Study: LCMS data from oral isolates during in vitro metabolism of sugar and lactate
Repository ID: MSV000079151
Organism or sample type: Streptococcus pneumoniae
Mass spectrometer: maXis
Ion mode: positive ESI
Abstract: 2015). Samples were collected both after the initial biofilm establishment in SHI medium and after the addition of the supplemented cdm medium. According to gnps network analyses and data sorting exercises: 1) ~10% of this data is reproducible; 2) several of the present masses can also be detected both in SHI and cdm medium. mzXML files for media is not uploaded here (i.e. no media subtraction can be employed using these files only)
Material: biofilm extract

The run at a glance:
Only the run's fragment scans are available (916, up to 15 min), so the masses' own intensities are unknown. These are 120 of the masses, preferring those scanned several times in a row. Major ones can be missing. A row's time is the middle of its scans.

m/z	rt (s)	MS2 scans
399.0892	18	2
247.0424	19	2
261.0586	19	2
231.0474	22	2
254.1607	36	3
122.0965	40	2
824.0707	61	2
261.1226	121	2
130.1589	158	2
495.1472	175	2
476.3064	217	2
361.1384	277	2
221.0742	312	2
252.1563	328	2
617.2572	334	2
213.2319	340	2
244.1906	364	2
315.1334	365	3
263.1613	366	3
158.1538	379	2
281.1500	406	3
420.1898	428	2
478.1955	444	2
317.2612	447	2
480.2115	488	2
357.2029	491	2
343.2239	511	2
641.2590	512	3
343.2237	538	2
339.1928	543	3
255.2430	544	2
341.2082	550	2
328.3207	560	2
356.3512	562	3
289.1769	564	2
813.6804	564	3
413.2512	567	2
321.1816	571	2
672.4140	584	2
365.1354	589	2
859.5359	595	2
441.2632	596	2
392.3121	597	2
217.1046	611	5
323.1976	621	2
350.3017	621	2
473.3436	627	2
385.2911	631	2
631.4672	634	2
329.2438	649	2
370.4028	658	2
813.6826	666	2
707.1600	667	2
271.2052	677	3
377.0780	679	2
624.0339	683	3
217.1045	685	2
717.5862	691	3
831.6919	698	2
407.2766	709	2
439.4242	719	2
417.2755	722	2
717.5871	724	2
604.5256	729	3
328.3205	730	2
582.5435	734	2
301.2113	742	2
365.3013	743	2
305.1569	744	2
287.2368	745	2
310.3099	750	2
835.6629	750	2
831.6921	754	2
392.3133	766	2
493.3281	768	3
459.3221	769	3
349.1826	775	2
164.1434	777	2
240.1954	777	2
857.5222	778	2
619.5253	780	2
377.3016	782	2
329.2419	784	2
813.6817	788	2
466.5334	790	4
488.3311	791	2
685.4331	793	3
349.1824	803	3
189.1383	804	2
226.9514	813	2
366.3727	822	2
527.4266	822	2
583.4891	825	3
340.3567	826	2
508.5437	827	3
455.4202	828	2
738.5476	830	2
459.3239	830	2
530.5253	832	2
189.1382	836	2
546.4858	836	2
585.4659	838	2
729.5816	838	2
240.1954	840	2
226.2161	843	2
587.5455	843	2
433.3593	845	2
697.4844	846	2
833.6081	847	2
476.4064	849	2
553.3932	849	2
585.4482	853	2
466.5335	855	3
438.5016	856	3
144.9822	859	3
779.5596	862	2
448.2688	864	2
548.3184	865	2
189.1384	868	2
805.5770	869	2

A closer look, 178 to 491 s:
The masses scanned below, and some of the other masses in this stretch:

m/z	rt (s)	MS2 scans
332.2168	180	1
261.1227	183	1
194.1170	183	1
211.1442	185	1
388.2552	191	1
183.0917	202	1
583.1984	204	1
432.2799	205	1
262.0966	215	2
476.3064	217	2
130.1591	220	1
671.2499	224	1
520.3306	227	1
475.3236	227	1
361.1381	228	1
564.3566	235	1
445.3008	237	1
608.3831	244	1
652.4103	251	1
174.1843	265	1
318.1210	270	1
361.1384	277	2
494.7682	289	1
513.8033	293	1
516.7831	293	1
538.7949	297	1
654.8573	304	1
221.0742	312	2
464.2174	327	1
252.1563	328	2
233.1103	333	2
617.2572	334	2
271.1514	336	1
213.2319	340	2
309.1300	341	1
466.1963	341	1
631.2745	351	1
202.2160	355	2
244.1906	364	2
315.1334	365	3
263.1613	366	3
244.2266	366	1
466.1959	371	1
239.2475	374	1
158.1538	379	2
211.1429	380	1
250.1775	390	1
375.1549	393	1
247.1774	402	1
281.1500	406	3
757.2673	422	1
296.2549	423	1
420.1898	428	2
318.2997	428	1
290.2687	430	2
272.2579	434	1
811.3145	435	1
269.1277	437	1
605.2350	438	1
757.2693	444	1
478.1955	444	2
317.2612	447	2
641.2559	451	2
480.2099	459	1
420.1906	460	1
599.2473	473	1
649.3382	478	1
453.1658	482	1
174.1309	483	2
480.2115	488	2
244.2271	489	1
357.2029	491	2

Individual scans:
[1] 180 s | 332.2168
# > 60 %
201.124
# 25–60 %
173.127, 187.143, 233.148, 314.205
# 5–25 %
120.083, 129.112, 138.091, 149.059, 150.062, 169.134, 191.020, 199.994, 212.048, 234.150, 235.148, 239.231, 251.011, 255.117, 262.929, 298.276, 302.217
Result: Losses from the precursor: H2O to 314.205. Candidate ion formulas, none certain: C15H30N3O5+ 0.43. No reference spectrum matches.

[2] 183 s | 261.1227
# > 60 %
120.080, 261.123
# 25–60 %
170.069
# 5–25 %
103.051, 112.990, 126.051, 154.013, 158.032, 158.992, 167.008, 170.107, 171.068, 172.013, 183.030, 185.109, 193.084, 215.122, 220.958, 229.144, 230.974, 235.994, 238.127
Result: Likely formula C14H16N2O3 ([M+H]+, ion C14H17N2O3+). A better scan would help confirm this.
Peak assignments: 261.123: C14H17N2O3+ precursor | 193.084: C11H13O3+ loss of C3H4N2 | 120.080: C8H10N+ loss of C6H7NO3 | 103.051: C3H7N2O2+ loss of C11H10O
Structure candidates for C14H16N2O3 [M+H]+, most likely first: cyclo(Phe-4-Hyp), O=C1C(Cc2ccccc2)N=C(O)C2CC(O)CN12 (0.34) | cyclo(-L-Phe-D-6-Hyp), O=C1C(Cc2ccccc2)N=C(O)C2(O)CCCN12 (0.03) | not listed (0.63)

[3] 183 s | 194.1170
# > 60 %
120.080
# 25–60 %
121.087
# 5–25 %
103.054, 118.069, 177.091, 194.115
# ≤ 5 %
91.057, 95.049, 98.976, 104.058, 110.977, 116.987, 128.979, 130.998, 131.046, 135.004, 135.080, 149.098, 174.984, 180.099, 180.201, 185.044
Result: Likely formula C11H15NO2 ([M+H]+, ion C11H16NO2+). A better scan would help confirm this.
Peak assignments: 194.115: C11H16NO2+ precursor | 177.091: C11H13O2+ loss of NH3 | 135.080: C9H11O+ loss of C2H5NO | 120.080: C8H10N+ loss of C3H6O2 | 103.054: C8H7+ loss of C3H9NO2
Structure candidates for C11H15NO2 [M+H]+, most likely first: Ethyl L-phenylalanate, CCOC(=O)C(N)Cc1ccccc1 (0.31) | not listed (0.69)

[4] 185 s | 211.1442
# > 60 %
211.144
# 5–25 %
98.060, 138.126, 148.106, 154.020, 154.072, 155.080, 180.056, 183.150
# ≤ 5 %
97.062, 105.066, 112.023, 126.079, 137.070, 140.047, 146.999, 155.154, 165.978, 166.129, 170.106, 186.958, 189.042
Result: [M+H]+ of C11H18N2O2; a weak lead is Cyclo(proline-leucine), CC(C)CC1NC(=O)C2CCCN2C1=O or something close to it.

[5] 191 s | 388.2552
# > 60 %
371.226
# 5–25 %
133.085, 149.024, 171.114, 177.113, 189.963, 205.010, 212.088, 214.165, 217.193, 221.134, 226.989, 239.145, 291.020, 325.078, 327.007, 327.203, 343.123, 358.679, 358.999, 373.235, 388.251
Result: Losses from the precursor: NH3 to 371.226. No formula scored well. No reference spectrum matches.

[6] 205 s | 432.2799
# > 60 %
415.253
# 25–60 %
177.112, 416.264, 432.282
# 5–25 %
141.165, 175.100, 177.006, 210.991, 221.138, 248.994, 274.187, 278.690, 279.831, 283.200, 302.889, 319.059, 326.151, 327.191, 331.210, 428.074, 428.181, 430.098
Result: Losses from the precursor: NH3 to 415.253. By mass alone: 141.165 C10H21+. No formula scored well. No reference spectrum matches.

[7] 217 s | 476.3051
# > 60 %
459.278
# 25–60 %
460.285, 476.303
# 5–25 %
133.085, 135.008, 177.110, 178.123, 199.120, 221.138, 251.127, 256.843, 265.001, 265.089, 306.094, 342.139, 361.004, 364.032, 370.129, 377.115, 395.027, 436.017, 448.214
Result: Losses from the precursor: NH3 to 459.278. Candidate ion formulas, none certain: C27H42NO6+ 0.33; C24H46NO6S+ 0.13. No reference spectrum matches.

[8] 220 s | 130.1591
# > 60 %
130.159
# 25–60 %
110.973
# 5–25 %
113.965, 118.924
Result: Best ion formula, uncertain: C8H20N+.

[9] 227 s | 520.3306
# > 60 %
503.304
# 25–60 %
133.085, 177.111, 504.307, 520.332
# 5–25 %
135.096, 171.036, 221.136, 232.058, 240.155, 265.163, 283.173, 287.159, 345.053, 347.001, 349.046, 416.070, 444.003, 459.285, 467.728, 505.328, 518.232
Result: Losses from the precursor: NH3 to 503.304. No formula scored well. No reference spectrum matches.

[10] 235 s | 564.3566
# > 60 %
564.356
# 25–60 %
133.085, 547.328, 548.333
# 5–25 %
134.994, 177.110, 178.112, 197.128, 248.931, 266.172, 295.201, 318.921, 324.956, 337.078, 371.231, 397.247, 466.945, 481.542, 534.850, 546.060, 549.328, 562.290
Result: Losses from the precursor: NH3 to 547.328. No formula scored well. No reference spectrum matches.

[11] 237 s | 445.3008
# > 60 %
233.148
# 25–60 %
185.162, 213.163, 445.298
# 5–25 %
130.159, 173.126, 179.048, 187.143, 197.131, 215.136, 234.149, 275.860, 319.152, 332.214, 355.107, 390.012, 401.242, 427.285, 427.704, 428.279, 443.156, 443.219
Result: Losses from the precursor: H2O to 427.285. By mass alone: 130.159 C8H20N+. No formula scored well. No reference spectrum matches.

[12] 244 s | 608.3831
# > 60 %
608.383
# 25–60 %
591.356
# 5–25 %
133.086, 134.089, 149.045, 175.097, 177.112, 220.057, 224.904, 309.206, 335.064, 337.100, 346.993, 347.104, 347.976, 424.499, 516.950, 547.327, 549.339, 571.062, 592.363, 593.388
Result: Losses from the precursor: NH3 to 591.356. Candidate ion formulas, none certain: C33H54NO9+ 0.40. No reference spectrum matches.

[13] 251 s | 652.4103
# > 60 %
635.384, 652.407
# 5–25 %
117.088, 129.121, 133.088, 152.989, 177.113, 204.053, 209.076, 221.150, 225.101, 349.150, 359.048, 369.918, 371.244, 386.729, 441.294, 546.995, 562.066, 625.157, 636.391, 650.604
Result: Best ion formula, uncertain: C35H58NO10+. This spectrum alone may not be enough to confirm it.
Peak assignments: 652.407: C35H58NO10+ precursor | 635.384: C35H55O10+ loss of NH3 | 371.244: C20H35O6+ | 349.150: C15H25O9+
Structure candidates for C35H57NO10 [M+H]+, most likely first: CC(=O)OC1CC(CO)CNC12OC1CC3C4CCC5CC(OC6OC(CO)C(O)C(O)C6O)CCC5(C)C4CCC3(C)C1C2C (in silico) (0.11) | not listed (0.89)

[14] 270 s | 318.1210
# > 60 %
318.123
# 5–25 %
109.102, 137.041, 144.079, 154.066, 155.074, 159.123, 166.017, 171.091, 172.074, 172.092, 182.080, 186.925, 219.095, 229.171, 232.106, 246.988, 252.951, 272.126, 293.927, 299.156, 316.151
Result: By mass alone: 109.102 C8H13+. No formula scored well. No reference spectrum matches.

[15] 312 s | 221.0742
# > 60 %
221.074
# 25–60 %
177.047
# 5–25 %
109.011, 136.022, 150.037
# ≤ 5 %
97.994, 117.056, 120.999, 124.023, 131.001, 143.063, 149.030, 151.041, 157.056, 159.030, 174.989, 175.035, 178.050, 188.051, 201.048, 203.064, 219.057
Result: C11H12N2OS, [M+H]+: 2-(4-Morpholinyl)benzothiazole or an isomer (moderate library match). c1ccc2sc(N3CCOCC3)nc2c1. Belongs to Organoheterocyclic compounds > Benzothiazoles.
Peak assignments: 221.074: C11H13N2OS+ precursor | 203.064: C11H11N2S+ loss of H2O | 177.047: C9H9N2S+ loss of C2H4O | 150.037: C8H8NS+ loss of C3H5NO | 136.022: C7H6NS+ loss of C4H7NO | 124.023: C6H6NS+ loss of C5H7NO | 109.011: C6H5S+ loss of C5H8N2O

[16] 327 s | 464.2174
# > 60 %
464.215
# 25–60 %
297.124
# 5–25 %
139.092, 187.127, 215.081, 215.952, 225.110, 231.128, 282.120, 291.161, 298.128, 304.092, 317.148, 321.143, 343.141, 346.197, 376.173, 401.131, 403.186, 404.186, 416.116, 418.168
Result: No formula scored well. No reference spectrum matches.

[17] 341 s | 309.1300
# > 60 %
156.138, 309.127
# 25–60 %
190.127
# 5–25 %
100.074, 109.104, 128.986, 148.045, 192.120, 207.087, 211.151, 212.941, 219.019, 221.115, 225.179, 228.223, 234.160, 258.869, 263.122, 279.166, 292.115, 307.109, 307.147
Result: Losses from the precursor: CH2O2 to 263.122, H3PO4 to 211.151. Candidate ion formulas, none certain: C15H21N2O3S+ 0.10. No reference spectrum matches.

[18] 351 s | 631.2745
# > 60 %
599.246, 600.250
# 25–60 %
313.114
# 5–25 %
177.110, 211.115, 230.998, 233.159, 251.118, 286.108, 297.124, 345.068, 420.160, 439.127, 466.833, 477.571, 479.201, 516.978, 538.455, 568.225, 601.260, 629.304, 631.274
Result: Losses from the precursor: CH2O to 601.260, CH4O to 599.246. No formula scored well. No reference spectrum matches.

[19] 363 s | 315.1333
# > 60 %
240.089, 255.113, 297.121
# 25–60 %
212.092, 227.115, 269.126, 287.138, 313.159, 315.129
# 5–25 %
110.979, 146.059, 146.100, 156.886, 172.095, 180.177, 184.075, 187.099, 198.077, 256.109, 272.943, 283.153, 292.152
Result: Losses from the precursor: H2O to 297.121, CO to 287.138, CH2O2 to 269.126, C2H4O2 to 255.113. Candidate ion formulas, none certain: C17H19N2O4+ 0.67. If right, neutral C17H18N2O4, [M+H]+. Under C17H19N2O4+: assigned ions: 297.121 C17H17N2O3+, 287.138 C16H19N2O3+, 269.126 C16H17N2O2+, 255.113 C15H15N2O2+, 212.092 C10H14NO4+, 198.077 C9H12NO4+, 172.095 C8H14NO3+, 146.059 C9H8NO+. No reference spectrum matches.

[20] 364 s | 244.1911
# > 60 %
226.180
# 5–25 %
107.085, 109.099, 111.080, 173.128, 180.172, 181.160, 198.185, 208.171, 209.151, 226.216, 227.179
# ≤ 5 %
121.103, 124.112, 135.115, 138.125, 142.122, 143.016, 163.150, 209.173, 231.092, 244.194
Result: Likely formula C13H25NO3 ([M+H]+, ion C13H26NO3+).
Peak assignments: 226.180: C13H24NO2+ loss of H2O | 209.151: C13H21O2+ loss of H2O + NH3 | 208.171: C13H22NO+ loss of 2 H2O | 198.185: C12H24NO+ loss of CH2O2 | 181.160: C12H21O+ loss of CH5NO2 | 163.150: C12H19+ | 142.122: C8H16NO+ loss of C5H10O2 | 135.115: C10H15+ | 111.080: C7H11O+ loss of C6H15NO2 | 109.099: C8H13+ loss of C5H13NO3 | 107.085: C8H11+
Structure candidates for C13H25NO3 [M+H]+, most likely first: N-Undecanoylglycine, CCCCCCCCCCC(=O)NCC(=O)O (0.15) | not listed (0.85)

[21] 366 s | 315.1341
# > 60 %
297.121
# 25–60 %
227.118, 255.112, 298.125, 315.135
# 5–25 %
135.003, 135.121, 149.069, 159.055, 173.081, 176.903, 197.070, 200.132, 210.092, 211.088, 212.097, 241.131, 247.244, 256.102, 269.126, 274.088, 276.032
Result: Likely formula C17H18N2O4 ([M+H]+, ion C17H19N2O4+).
Peak assignments: 315.135: C17H19N2O4+ precursor | 297.121: C17H17N2O3+ loss of H2O | 269.126: C16H17N2O2+ loss of CH2O2 | 255.112: C15H15N2O2+ loss of C2H4O2 | 227.118: C14H15N2O+ loss of C3H4O3 | 211.088: C13H11N2O+ loss of C4H8O3 | 210.092: C14H12NO+ loss of C3H7NO3 | 197.070: C12H9N2O+ loss of C5H10O3 | 173.081: C8H13O4+ loss of C9H6N2 | 159.055: C9H7N2O+ loss of C8H12O3 | 149.069: C8H9N2O+ loss of C9H10O3

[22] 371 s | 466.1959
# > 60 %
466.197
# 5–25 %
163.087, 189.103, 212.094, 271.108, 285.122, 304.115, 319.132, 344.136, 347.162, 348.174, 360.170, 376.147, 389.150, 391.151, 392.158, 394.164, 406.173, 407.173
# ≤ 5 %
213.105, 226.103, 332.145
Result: Losses from the precursor: C2H4O2 to 406.173. No formula scored well. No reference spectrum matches.

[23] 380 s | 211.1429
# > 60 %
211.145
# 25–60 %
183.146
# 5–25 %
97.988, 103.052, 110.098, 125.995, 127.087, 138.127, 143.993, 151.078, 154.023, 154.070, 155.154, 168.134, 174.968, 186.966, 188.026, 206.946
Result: Best ion formula, uncertain: C11H19N2O2+.

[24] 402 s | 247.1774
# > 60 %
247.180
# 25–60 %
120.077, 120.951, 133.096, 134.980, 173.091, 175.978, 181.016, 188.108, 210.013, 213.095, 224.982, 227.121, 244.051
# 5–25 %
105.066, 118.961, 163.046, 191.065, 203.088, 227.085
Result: Best ion formula, uncertain: C13H24N2NaO+. Another ion of the same compound would help confirm this. Some main peaks are unassigned, so the spectrum may be mixed.

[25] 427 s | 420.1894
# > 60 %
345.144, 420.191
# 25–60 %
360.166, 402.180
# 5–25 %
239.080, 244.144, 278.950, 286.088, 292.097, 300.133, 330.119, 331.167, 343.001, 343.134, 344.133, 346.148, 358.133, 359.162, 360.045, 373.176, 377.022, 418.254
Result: Losses from the precursor: C2H4O2 to 360.166. No formula scored well. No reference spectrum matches.

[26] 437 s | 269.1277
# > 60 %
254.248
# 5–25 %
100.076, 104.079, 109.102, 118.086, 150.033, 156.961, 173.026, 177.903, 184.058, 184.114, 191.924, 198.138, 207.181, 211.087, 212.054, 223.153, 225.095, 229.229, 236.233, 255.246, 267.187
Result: By mass alone: 118.086 C5H12NO2+, 109.102 C8H13+. No formula scored well. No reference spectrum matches.

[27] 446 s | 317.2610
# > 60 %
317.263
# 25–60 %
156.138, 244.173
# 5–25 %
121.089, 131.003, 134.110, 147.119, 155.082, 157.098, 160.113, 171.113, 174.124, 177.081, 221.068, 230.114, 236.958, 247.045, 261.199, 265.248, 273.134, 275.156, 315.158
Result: Losses from the precursor: C4H8 to 261.199. No formula scored well. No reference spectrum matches.

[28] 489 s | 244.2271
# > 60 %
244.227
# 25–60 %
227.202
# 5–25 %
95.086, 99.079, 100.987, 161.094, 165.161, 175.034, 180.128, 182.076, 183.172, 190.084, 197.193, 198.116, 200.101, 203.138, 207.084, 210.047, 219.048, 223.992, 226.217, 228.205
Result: Best ion formula, uncertain: C14H30NO2+.

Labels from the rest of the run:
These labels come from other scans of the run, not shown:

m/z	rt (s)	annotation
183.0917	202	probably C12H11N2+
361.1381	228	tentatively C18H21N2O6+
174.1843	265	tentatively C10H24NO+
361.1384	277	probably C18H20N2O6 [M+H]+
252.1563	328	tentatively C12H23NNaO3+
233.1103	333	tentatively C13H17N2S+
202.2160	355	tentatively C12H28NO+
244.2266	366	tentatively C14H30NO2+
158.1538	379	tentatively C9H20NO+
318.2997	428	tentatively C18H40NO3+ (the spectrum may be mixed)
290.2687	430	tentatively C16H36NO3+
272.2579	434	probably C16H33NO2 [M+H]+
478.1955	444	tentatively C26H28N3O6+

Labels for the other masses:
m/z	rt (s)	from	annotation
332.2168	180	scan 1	not assigned
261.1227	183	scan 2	probably C14H16N2O3 [M+H]+
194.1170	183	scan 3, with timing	probably [M+H-NH3]+ of the molecule that gives 211.1442 (tentatively Cyclo(proline-leucine) or an isomer)
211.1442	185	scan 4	tentatively Cyclo(proline-leucine) or an isomer, C11H18N2O2 [M+H]+
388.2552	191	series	probably an ethoxylated polymer, in a series 44.026 Da apart in neutral mass
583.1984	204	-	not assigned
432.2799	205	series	probably an ethoxylated polymer, in a series 44.026 Da apart in neutral mass
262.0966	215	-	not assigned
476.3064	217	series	probably an ethoxylated polymer, in a series 44.026 Da apart in neutral mass
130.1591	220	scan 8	tentatively C8H20N+
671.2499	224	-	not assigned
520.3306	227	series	probably an ethoxylated polymer, in a series 44.026 Da apart in neutral mass
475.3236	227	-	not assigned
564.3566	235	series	probably an ethoxylated polymer, in a series 44.026 Da apart in neutral mass
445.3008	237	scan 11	not assigned
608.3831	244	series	probably an ethoxylated polymer, in a series 44.026 Da apart in neutral mass
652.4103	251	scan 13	tentatively C35H58NO10+, in a PEG-type series, so probably a contaminant
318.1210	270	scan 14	not assigned
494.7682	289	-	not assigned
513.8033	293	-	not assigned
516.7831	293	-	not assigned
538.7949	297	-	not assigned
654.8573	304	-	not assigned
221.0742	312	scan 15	tentatively 2-(4-Morpholinyl)benzothiazole or an isomer, C11H12N2OS [M+H]+, usually a lab contaminant
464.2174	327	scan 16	not assigned
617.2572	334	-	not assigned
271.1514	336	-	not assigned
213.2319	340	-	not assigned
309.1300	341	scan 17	not assigned
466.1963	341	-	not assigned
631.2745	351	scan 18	not assigned
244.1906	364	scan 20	probably C13H25NO3 [M+H]+
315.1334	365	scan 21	probably C17H18N2O4 [M+H]+
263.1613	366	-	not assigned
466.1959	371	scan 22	not assigned
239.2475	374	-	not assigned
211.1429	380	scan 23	tentatively C11H19N2O2+
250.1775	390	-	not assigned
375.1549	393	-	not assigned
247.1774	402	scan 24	tentatively C13H24N2NaO+ (the spectrum may be mixed)
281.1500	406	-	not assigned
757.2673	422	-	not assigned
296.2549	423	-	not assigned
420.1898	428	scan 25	not assigned
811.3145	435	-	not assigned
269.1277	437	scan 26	not assigned
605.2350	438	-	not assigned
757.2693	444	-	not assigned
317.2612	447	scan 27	not assigned
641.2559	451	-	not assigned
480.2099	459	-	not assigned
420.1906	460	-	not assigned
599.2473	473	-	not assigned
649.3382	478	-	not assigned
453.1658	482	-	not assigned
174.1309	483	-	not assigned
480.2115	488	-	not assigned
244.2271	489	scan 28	tentatively C14H30NO2+
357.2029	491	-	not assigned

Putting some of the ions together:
- At 185 s, 2 masses probably come from one molecule, tentatively Cyclo(proline-leucine) or an isomer (C11H18N2O2): 211.1442 [M+H]+ and 194.1170 [M+H-NH3]+.